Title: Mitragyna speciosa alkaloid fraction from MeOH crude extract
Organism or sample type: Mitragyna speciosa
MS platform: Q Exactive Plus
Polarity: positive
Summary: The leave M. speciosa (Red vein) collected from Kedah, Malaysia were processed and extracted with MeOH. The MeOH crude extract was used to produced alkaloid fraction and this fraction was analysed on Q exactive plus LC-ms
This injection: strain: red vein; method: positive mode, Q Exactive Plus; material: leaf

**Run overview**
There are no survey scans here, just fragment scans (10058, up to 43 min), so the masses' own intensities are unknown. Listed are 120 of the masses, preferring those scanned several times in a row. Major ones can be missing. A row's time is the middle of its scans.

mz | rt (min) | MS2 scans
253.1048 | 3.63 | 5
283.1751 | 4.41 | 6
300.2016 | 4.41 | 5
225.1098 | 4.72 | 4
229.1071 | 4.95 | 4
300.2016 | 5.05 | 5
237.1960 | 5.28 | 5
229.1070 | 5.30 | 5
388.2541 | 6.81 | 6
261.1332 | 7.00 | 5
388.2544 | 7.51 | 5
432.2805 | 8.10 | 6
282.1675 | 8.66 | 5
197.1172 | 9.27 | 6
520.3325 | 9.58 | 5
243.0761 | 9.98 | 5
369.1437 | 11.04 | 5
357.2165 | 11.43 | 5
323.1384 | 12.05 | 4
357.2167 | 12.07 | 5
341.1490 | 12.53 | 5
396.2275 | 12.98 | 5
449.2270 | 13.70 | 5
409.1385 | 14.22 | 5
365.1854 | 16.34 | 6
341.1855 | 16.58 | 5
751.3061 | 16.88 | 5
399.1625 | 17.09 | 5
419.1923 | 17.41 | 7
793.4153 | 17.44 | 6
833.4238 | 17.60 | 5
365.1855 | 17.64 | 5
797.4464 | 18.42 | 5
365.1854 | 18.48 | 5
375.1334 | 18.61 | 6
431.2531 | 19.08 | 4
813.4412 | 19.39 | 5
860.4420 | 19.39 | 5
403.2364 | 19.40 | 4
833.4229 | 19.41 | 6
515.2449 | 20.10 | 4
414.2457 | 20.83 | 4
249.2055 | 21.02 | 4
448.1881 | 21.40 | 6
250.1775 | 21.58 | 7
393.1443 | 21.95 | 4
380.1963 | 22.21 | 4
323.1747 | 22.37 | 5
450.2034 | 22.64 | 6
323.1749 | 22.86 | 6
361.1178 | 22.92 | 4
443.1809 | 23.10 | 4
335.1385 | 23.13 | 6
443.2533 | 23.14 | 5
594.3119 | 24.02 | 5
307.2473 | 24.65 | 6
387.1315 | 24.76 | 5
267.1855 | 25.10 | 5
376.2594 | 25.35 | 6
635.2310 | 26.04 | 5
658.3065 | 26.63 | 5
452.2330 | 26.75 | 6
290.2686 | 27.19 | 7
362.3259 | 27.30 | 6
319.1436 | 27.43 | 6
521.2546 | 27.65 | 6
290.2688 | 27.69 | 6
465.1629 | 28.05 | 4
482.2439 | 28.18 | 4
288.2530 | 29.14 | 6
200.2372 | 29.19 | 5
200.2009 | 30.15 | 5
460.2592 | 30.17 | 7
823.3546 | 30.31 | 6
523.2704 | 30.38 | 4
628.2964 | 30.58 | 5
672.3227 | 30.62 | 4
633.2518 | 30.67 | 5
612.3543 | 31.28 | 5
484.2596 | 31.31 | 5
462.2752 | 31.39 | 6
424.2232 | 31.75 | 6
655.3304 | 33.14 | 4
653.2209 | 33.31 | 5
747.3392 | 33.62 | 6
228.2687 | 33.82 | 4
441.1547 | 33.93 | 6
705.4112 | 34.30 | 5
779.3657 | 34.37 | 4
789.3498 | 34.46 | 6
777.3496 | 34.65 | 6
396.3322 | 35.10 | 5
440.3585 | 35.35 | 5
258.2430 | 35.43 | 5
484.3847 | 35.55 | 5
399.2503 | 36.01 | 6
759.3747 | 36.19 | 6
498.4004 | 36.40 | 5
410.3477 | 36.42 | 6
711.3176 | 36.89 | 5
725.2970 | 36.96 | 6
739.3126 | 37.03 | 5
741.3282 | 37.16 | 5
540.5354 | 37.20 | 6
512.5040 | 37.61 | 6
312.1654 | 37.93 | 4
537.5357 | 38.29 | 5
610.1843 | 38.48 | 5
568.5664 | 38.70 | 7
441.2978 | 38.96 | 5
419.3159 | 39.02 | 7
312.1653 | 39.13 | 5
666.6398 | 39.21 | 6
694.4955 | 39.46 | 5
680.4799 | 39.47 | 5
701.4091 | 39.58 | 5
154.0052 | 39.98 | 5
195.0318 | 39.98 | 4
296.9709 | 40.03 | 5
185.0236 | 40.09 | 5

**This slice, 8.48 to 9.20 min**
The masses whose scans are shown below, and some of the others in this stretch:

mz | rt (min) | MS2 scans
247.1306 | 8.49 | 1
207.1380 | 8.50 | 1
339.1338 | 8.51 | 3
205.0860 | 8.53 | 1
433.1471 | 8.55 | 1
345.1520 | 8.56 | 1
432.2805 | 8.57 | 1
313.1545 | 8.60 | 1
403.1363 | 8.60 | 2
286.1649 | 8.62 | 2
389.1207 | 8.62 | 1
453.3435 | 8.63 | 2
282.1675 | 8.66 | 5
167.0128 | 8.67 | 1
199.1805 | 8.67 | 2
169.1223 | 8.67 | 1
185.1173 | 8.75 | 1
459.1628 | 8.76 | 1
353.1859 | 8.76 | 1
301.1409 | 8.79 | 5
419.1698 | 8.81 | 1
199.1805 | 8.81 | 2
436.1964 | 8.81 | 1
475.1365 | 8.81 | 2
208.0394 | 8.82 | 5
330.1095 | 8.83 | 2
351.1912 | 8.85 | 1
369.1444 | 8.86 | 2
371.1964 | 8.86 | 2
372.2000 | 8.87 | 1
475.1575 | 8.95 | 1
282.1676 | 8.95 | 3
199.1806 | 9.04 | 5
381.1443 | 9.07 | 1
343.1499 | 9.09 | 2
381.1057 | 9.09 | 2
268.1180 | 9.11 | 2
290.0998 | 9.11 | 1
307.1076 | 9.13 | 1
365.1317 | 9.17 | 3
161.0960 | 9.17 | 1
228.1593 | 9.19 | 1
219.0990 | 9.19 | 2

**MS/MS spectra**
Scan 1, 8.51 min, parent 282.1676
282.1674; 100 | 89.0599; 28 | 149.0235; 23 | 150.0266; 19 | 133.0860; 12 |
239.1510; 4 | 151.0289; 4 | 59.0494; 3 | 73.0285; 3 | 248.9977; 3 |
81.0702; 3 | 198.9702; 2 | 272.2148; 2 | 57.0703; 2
Fragments with one fitting formula: 89.0599 C4H9O2+, 81.0702 C6H9+, 73.0285 C3H5O2+, 59.0494 C3H7O+, 57.0703 C4H9+.

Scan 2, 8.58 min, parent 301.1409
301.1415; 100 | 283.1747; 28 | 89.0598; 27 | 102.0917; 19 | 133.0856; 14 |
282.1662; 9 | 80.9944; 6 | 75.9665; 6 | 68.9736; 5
Fragments with one fitting formula: 102.0917 C5H12NO+, 89.0598 C4H9O2+.

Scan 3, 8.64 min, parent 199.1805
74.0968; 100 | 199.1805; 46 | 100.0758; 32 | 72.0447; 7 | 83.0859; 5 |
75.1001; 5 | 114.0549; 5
Likely formula C11H22N2O ([M+H]+, ion C11H23N2O+). Likely class: Organic carbonic acids and derivatives.
Chance of each structure for C11H22N2O [M+H]+:
0.20 3-cyclohexyl-1,1-diethylurea, CCN(CC)C(=O)NC1CCCCC1
0.80 other
Peak formulas, by exact mass:
m/z 199.1805 C11H23N2O+ (precursor)
m/z 100.0758 C5H10NO+ (loss of C6H13N)
m/z 83.0859 C6H11+
m/z 74.0968 C4H12N+
m/z 72.0447 C3H6NO+

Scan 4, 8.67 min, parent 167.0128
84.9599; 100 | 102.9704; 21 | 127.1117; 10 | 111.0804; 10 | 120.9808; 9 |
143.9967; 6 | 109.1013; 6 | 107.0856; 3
Likely inorganic or metal-containing ion.

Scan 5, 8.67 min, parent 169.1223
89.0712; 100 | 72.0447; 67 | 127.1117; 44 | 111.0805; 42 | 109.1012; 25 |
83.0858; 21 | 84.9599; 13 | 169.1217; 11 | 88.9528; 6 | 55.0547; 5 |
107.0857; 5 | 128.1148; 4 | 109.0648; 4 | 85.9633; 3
Composition C10H17O2+; not identified further. Much of the strong signal is not assigned to this ion.

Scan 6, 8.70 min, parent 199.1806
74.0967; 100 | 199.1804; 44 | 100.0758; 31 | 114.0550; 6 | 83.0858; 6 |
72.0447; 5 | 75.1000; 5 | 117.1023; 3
Likely formula C11H22N2O ([M+H]+, ion C11H23N2O+). Likely class: Organic carbonic acids and derivatives.
Chance of each structure for C11H22N2O [M+H]+:
0.20 3-cyclohexyl-1,1-diethylurea, CCN(CC)C(=O)NC1CCCCC1
0.80 other
Peak formulas, by exact mass:
m/z 199.1804 C11H23N2O+ (precursor)
m/z 100.0758 C5H10NO+ (loss of C6H13N)
m/z 83.0858 C6H11+
m/z 74.0967 C4H12N+
m/z 72.0447 C3H6NO+

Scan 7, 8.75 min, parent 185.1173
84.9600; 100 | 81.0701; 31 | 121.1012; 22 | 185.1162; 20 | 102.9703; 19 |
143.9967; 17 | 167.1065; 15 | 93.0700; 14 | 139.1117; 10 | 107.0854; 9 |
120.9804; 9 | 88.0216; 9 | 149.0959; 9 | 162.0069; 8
Tentative composition C10H17O3+. This spectrum alone may not be enough to confirm it. Much of the strong signal is not assigned to this ion.

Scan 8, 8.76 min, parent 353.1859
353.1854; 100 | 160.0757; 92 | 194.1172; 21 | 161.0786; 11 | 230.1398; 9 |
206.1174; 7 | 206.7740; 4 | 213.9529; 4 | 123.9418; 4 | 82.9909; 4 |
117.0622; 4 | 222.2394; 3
Composition C21H25N2O3+; not identified further.
Chance of each structure for C21H24N2O3 [M+H]+:
0.08 COc1ccc2c(CN3CCOC(COc4ccccc4)C3)c[nH]c2c1
0.03 COc1ccc2[nH]cc(CN3CCOC(COc4ccccc4)C3)c2c1
0.89 other
Peak formulas, by exact mass:
m/z 353.1854 C21H25N2O3+ (precursor)
m/z 206.1174 C12H16NO2+
m/z 194.1172 C11H16NO2+
m/z 160.0757 C10H10NO+

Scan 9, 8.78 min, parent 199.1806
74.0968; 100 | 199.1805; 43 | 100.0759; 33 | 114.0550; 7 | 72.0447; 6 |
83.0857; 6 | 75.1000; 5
Likely formula C11H22N2O ([M+H]+, ion C11H23N2O+). Likely class: Organic carbonic acids and derivatives.
Chance of each structure for C11H22N2O [M+H]+:
0.20 3-cyclohexyl-1,1-diethylurea, CCN(CC)C(=O)NC1CCCCC1
0.80 other
Peak formulas, by exact mass:
m/z 199.1805 C11H23N2O+ (precursor)
m/z 100.0759 C5H10NO+ (loss of C6H13N)
m/z 83.0857 C6H11+
m/z 74.0968 C4H12N+
m/z 72.0447 C3H6NO+

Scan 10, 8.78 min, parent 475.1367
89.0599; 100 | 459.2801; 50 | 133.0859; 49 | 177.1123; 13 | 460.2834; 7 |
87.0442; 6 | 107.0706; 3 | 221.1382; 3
Fragments with one fitting formula: 89.0599 C4H9O2+, 87.0442 C4H7O2+.

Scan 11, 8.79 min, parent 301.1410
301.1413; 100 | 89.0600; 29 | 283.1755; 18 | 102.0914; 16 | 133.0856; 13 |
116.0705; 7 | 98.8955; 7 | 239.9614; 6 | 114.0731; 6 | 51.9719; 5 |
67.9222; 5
Fragments with one fitting formula: 116.0705 C5H10NO2+, 89.0600 C4H9O2+.

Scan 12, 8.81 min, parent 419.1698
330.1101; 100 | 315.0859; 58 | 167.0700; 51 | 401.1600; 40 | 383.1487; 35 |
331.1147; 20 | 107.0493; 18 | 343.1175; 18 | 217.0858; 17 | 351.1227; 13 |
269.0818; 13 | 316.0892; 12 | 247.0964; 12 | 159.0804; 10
Tentatively syringaresinol, COc1cc(C2OCC3C(c4cc(OC)c(O)c(OC)c4)OCC23)cc(OC)c1O (C22H26O8, [M+H]+).
Chance of each structure for C22H26O8 [M+H]+:
0.66 syringaresinol, COc1cc(C2OCC3C(c4cc(OC)c(O)c(OC)c4)OCC23)cc(OC)c1O
0.34 other
Peak formulas, by exact mass:
m/z 401.1600 C22H25O7+ (loss of H2O)
m/z 383.1487 C22H23O6+ (loss of 2 H2O)
m/z 351.1227 C21H19O5+
m/z 343.1175 C19H19O6+ (loss of C3H8O2)
m/z 330.1101 C18H18O6+•
m/z 315.0859 C17H15O6+
m/z 269.0818 C16H13O4+
m/z 247.0964 C14H15O4+
m/z 217.0858 C13H13O3+
m/z 167.0700 C9H11O3+
m/z 159.0804 C11H11O+
m/z 107.0493 C7H7O+

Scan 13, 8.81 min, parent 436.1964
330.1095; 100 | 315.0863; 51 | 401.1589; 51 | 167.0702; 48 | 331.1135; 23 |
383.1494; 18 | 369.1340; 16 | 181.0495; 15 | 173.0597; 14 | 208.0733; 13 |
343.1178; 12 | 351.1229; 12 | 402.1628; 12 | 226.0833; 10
Appears at about the same time as scan 12, and the two masses fit one molecule, C22H26O8, as [M+H]+ there and [M+NH4]+ here. That would make the ion C22H30NO8+.
Chance of each structure for C22H26O8 [M+NH4]+:
0.11 syringaresinol, COc1cc(C2OCC3C(c4cc(OC)c(O)c(OC)c4)OCC23)cc(OC)c1O
0.89 other
Peak formulas, by exact mass:
m/z 401.1589 C22H25O7+ (loss of H2O + NH3)
m/z 383.1494 C22H23O6+ (loss of 2 H2O + NH3)
m/z 369.1340 C21H21O6+
m/z 351.1229 C21H19O5+
m/z 343.1178 C19H19O6+
m/z 330.1095 C18H18O6+•
m/z 226.0833 C11H14O5+•
m/z 208.0733 C11H12O4+•
m/z 181.0495 C9H9O4+
m/z 173.0597 C11H9O2+
m/z 167.0702 C9H11O3+

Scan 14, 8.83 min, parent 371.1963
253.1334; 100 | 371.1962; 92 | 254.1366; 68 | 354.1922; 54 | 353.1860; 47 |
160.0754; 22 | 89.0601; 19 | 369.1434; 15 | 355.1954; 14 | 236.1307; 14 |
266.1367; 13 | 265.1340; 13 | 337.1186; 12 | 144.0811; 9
Likely formula C21H26N2O4 ([M+H]+, ion C21H27N2O4+).
Peak formulas, by exact mass:
m/z 371.1962 C21H27N2O4+ (precursor)
m/z 354.1922 C21H26N2O3+•
m/z 353.1860 C21H25N2O3+ (loss of H2O)
m/z 265.1340 C17H17N2O+
m/z 253.1334 C16H17N2O+
m/z 236.1307 C16H16N2+•
m/z 160.0754 C10H10NO+
m/z 144.0811 C10H10N+

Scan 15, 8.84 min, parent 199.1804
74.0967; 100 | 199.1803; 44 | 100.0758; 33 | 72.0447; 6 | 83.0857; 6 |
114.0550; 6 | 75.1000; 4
Likely formula C11H22N2O ([M+H]+, ion C11H23N2O+). Likely class: Organic carbonic acids and derivatives.
Chance of each structure for C11H22N2O [M+H]+:
0.20 3-cyclohexyl-1,1-diethylurea, CCN(CC)C(=O)NC1CCCCC1
0.80 other
Peak formulas, by exact mass:
m/z 199.1803 C11H23N2O+ (precursor)
m/z 100.0758 C5H10NO+ (loss of C6H13N)
m/z 83.0857 C6H11+
m/z 74.0967 C4H12N+
m/z 72.0447 C3H6NO+

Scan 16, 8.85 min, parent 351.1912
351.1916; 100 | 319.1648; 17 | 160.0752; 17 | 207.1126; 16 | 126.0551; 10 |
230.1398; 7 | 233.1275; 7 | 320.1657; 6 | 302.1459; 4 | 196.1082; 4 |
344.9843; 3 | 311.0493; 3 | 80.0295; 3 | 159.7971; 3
Neutral losses: CH4O to 319.1648. Candidate ion formulas, none certain: C18H27N2O5+, score 0.34.

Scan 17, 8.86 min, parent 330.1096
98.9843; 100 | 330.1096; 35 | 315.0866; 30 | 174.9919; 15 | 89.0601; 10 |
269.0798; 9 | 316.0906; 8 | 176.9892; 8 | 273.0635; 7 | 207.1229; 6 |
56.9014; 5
Fragments with one fitting formula: 89.0601 C4H9O2+. Candidate ion formulas, none certain: C14H21NO6P+, score 0.40.

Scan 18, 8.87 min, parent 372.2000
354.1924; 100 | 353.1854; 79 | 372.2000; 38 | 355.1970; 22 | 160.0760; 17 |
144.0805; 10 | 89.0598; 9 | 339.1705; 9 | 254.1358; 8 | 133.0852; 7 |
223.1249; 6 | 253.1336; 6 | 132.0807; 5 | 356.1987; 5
Likely formula C21H26N2O4 ([M+H]+, ion C21H27N2O4+). The selected precursor is its M+1 isotope peak.

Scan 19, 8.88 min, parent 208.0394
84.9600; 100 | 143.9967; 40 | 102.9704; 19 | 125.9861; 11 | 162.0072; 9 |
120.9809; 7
Probably not a sample metabolite as such: calcium adduct ion, CaC7H10N3O2+.

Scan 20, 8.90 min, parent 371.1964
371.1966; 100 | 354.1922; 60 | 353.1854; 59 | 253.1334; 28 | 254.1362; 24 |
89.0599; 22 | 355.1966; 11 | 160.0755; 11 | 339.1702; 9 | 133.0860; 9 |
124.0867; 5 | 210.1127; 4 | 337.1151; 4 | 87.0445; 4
Likely formula C21H26N2O4 ([M+H]+, ion C21H27N2O4+).
Peak formulas, by exact mass:
m/z 371.1966 C21H27N2O4+ (precursor)
m/z 354.1922 C21H26N2O3+•
m/z 353.1854 C21H25N2O3+ (loss of H2O)
m/z 339.1702 C20H23N2O3+ (loss of CH4O)
m/z 253.1334 C16H17N2O+
m/z 210.1127 C11H16NO3+
m/z 160.0755 C10H10NO+
m/z 87.0445 C4H7O2+

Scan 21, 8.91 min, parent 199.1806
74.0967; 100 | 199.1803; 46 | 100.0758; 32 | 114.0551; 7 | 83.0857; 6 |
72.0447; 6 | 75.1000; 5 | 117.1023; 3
Likely formula C11H22N2O ([M+H]+, ion C11H23N2O+). Likely class: Organic carbonic acids and derivatives.
Chance of each structure for C11H22N2O [M+H]+:
0.20 3-cyclohexyl-1,1-diethylurea, CCN(CC)C(=O)NC1CCCCC1
0.80 other
Peak formulas, by exact mass:
m/z 199.1803 C11H23N2O+ (precursor)
m/z 100.0758 C5H10NO+ (loss of C6H13N)
m/z 83.0857 C6H11+
m/z 74.0967 C4H12N+
m/z 72.0447 C3H6NO+

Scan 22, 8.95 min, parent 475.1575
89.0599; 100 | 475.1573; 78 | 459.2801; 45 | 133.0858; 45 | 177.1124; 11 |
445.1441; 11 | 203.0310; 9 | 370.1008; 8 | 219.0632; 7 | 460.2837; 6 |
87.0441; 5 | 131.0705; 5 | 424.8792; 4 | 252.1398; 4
Tentative composition C22H28NaO10+.
Peak formulas, by exact mass:
m/z 475.1573 C22H28NaO10+ (precursor)
m/z 219.0632 C10H12NaO4+
m/z 203.0310 C9H8NaO4+
m/z 177.1124 C8H17O4+
m/z 133.0858 C6H13O3+
m/z 131.0705 C6H11O3+
m/z 89.0599 C4H9O2+
m/z 87.0441 C4H7O2+

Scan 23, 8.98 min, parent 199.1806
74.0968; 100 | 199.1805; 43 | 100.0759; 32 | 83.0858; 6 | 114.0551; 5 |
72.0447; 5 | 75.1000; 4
Likely formula C11H22N2O ([M+H]+, ion C11H23N2O+). Likely class: Organic carbonic acids and derivatives.
Chance of each structure for C11H22N2O [M+H]+:
0.20 3-cyclohexyl-1,1-diethylurea, CCN(CC)C(=O)NC1CCCCC1
0.80 other
Peak formulas, by exact mass:
m/z 199.1805 C11H23N2O+ (precursor)
m/z 100.0759 C5H10NO+ (loss of C6H13N)
m/z 83.0858 C6H11+
m/z 74.0968 C4H12N+
m/z 72.0447 C3H6NO+

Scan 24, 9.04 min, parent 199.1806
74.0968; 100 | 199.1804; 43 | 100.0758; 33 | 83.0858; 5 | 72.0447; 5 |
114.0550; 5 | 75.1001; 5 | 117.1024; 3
Likely formula C11H22N2O ([M+H]+, ion C11H23N2O+). Likely class: Organic carbonic acids and derivatives.
Chance of each structure for C11H22N2O [M+H]+:
0.20 3-cyclohexyl-1,1-diethylurea, CCN(CC)C(=O)NC1CCCCC1
0.80 other
Peak formulas, by exact mass:
m/z 199.1804 C11H23N2O+ (precursor)
m/z 100.0758 C5H10NO+ (loss of C6H13N)
m/z 83.0858 C6H11+
m/z 74.0968 C4H12N+
m/z 72.0447 C3H6NO+

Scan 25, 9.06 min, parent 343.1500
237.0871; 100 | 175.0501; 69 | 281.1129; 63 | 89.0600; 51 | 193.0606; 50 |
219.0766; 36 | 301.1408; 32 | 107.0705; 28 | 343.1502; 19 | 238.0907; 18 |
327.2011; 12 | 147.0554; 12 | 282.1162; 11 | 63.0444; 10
Likely formula C15H22N2O7 ([M+H]+, ion C15H23N2O7+). Likely class: Benzene and substituted derivatives.
Peak formulas, by exact mass:
m/z 343.1502 C15H23N2O7+ (precursor)
m/z 301.1408 C13H21N2O6+ (loss of C2H2O)
m/z 281.1129 C13H17N2O5+ (loss of C2H6O2)
m/z 237.0871 C11H13N2O4+
m/z 193.0606 C9H9N2O3+
m/z 175.0501 C9H7N2O2+
m/z 147.0554 C8H7N2O+
m/z 107.0705 C4H11O3+
m/z 89.0600 C4H9O2+
m/z 63.0444 C2H7O2+

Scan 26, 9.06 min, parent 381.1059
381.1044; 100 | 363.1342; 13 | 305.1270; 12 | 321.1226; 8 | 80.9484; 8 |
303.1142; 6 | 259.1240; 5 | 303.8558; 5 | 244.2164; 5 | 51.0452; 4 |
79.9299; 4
Comes out with scan 25, and together they fit one molecule, C15H22N2O7, as [M+H]+ there and [M+K]+ here. The ion is then C15H22KN2O7+.

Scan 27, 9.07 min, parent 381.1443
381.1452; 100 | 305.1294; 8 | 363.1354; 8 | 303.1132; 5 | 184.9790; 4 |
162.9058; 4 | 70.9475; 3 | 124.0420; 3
Composition C21H21N2O5+; not identified further.
Chance of each structure for C21H20N2O5 [M+H]+:
0.10 CCC(O)(C(=O)OC)c1cc2n(c(=O)c1CO)Cc1cc3ccccc3nc1-2
0.90 other
Peak formulas, by exact mass:
m/z 381.1452 C21H21N2O5+ (precursor)
m/z 363.1354 C21H19N2O4+ (loss of H2O)
m/z 305.1294 C19H17N2O2+ (loss of C2H4O3)
m/z 303.1132 C19H15N2O2+ (loss of C2H6O3)

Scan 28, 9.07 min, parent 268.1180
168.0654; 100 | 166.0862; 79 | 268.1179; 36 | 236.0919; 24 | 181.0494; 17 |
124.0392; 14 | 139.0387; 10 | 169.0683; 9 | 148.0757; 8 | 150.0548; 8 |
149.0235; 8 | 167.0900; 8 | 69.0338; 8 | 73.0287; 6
Likely formula C13H17NO5 ([M+H]+, ion C13H18NO5+).
Peak formulas, by exact mass:
m/z 268.1179 C13H18NO5+ (precursor)
m/z 236.0919 C12H14NO4+ (loss of CH4O)
m/z 181.0494 C9H9O4+ (loss of C4H9NO)
m/z 168.0654 C8H10NO3+
m/z 166.0862 C9H12NO2+
m/z 150.0548 C8H8NO2+
m/z 149.0235 C8H5O3+
m/z 148.0757 C9H10NO+
m/z 139.0387 C7H7O3+
m/z 124.0392 C6H6NO2+
m/z 73.0287 C3H5O2+
m/z 69.0338 C4H5O+

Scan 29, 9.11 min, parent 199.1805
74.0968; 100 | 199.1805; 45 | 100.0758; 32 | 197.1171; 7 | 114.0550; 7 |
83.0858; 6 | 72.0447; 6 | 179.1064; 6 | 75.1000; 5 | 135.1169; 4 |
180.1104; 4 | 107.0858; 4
Likely formula C11H22N2O ([M+H]+, ion C11H23N2O+). Likely class: Organic carbonic acids and derivatives.
Chance of each structure for C11H22N2O [M+H]+:
0.20 3-cyclohexyl-1,1-diethylurea, CCN(CC)C(=O)NC1CCCCC1
0.80 other
Peak formulas, by exact mass:
m/z 199.1805 C11H23N2O+ (precursor)
m/z 135.1169 C10H15+
m/z 100.0758 C5H10NO+ (loss of C6H13N)
m/z 83.0858 C6H11+
m/z 74.0968 C4H12N+
m/z 72.0447 C3H6NO+

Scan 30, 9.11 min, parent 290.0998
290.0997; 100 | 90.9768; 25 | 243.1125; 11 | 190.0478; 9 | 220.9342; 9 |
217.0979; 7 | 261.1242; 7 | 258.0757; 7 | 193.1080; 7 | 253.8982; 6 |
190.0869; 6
Elutes with scan 28, and together they fit one molecule, C13H17NO5, as [M+H]+ there and [M+Na]+ here. The ion is then C13H17NNaO5+.

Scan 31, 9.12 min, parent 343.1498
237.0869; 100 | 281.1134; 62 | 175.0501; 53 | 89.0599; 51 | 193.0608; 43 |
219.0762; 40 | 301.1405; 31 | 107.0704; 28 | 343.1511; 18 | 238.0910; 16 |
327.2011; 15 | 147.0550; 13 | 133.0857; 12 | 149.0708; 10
Likely formula C15H22N2O7 ([M+H]+, ion C15H23N2O7+). Likely class: Benzene and substituted derivatives.
Peak formulas, by exact mass:
m/z 343.1511 C15H23N2O7+ (precursor)
m/z 301.1405 C13H21N2O6+ (loss of C2H2O)
m/z 281.1134 C13H17N2O5+ (loss of C2H6O2)
m/z 237.0869 C11H13N2O4+
m/z 193.0608 C9H9N2O3+
m/z 175.0501 C9H7N2O2+
m/z 149.0708 C8H9N2O+
m/z 147.0550 C8H7N2O+
m/z 133.0857 C6H13O3+
m/z 107.0704 C4H11O3+
m/z 89.0599 C4H9O2+

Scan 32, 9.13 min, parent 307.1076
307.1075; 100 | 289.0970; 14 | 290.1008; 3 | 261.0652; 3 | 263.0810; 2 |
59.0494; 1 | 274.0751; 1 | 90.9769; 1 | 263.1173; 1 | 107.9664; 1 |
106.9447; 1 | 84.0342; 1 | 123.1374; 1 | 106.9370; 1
Tentative composition C18H15N2O3+.
Peak formulas, by exact mass:
m/z 307.1075 C18H15N2O3+ (precursor)
m/z 289.0970 C18H13N2O2+ (loss of H2O)
m/z 263.1173 C17H15N2O+ (loss of CO2)
m/z 263.0810 C16H11N2O2+ (loss of C2H4O)
m/z 261.0652 C16H9N2O2+ (loss of C2H6O)
m/z 59.0494 C3H7O+

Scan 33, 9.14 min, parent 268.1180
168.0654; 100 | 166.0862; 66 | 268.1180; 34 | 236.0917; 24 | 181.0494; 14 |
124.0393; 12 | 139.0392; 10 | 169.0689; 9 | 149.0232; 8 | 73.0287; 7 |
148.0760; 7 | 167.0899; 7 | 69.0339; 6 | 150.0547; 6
Likely formula C13H17NO5 ([M+H]+, ion C13H18NO5+).
Peak formulas, by exact mass:
m/z 268.1180 C13H18NO5+ (precursor)
m/z 236.0917 C12H14NO4+ (loss of CH4O)
m/z 181.0494 C9H9O4+ (loss of C4H9NO)
m/z 168.0654 C8H10NO3+
m/z 166.0862 C9H12NO2+
m/z 150.0547 C8H8NO2+
m/z 149.0232 C8H5O3+
m/z 148.0760 C9H10NO+
m/z 139.0392 C7H7O3+
m/z 124.0393 C6H6NO2+
m/z 73.0287 C3H5O2+
m/z 69.0339 C4H5O+

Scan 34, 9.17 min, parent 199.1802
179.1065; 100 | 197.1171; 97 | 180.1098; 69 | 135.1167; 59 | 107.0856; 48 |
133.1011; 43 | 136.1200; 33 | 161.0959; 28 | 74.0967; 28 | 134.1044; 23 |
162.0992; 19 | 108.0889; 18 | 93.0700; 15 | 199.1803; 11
Tentative composition C11H23N2O+. This scan alone may not settle the call. Much of the strong signal is not assigned to this ion.

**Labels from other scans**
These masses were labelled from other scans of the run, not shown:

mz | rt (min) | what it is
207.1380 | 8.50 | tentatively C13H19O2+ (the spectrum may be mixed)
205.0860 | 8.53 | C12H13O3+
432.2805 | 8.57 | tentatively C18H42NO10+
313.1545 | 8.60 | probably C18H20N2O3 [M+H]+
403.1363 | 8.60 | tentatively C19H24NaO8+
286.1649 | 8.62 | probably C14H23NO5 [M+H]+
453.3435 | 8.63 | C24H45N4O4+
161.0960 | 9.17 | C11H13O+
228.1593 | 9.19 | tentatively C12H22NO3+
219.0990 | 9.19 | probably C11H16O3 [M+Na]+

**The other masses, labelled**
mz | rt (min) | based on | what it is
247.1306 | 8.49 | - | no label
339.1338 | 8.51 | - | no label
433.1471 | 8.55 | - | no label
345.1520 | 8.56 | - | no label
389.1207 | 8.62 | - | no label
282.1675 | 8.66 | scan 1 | no label
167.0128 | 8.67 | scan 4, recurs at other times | probably an inorganic or metal-containing ion (perhaps background, or a peak's tail)
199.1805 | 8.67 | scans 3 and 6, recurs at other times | probably C11H22N2O [M+H]+ (perhaps background, or a peak's tail)
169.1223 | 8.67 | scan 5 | probably C10H17O2+ (the spectrum may be mixed)
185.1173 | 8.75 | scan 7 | tentatively C10H17O3+ (the spectrum may be mixed)
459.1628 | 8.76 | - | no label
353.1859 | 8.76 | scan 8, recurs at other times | C21H25N2O3+ (perhaps background, or a peak's tail)
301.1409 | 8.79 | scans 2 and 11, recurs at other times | no label (perhaps background, or a peak's tail)
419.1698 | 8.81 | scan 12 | tentatively syringaresinol, C22H26O8 [M+H]+
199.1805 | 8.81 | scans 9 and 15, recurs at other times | probably C11H22N2O [M+H]+ (perhaps background, or a peak's tail)
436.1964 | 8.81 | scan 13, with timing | probably [M+NH4]+ of the molecule that gives 419.1698 (tentatively syringaresinol)
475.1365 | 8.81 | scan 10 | no label
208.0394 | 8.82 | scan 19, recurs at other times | probably a calcium adduct ion (perhaps background, or a peak's tail)
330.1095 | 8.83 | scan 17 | no label
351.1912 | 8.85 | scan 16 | no label
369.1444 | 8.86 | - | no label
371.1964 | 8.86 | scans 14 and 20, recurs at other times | probably C21H26N2O4 [M+H]+ (perhaps background, or a peak's tail)
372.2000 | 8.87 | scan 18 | perhaps an isotope peak of C21H27N2O4+
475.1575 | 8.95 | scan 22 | tentatively C22H28NaO10+
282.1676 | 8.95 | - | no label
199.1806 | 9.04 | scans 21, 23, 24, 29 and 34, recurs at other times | probably C11H22N2O [M+H]+ (perhaps background, or a peak's tail)
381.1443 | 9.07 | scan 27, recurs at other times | C21H21N2O5+ (perhaps background, or a peak's tail)
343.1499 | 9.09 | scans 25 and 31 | probably C15H22N2O7 [M+H]+
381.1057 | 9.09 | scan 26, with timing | probably [M+K]+ of the molecule that gives 343.1499 (C15H22N2O7)
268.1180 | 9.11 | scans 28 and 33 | probably C13H17NO5 [M+H]+
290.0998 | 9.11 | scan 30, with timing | probably [M+Na]+ of the molecule that gives 268.1180 (C13H17NO5)
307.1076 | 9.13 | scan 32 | tentatively C18H15N2O3+
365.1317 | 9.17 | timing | probably [M+Na]+ of the molecule that gives 343.1499 (C15H22N2O7)

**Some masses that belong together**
- At 8.81 min, 2 masses probably come from one molecule, tentatively syringaresinol (C22H26O8): 419.1698 [M+H]+ and 436.1964 [M+NH4]+.
- At 9.09 min, 3 masses probably come from one molecule, C15H22N2O7: 343.1499 [M+H]+, 365.1317 [M+Na]+ and 381.1057 [M+K]+.
- At 9.11 min, 2 masses probably come from one molecule, C13H17NO5: 268.1180 [M+H]+ and 290.0998 [M+Na]+.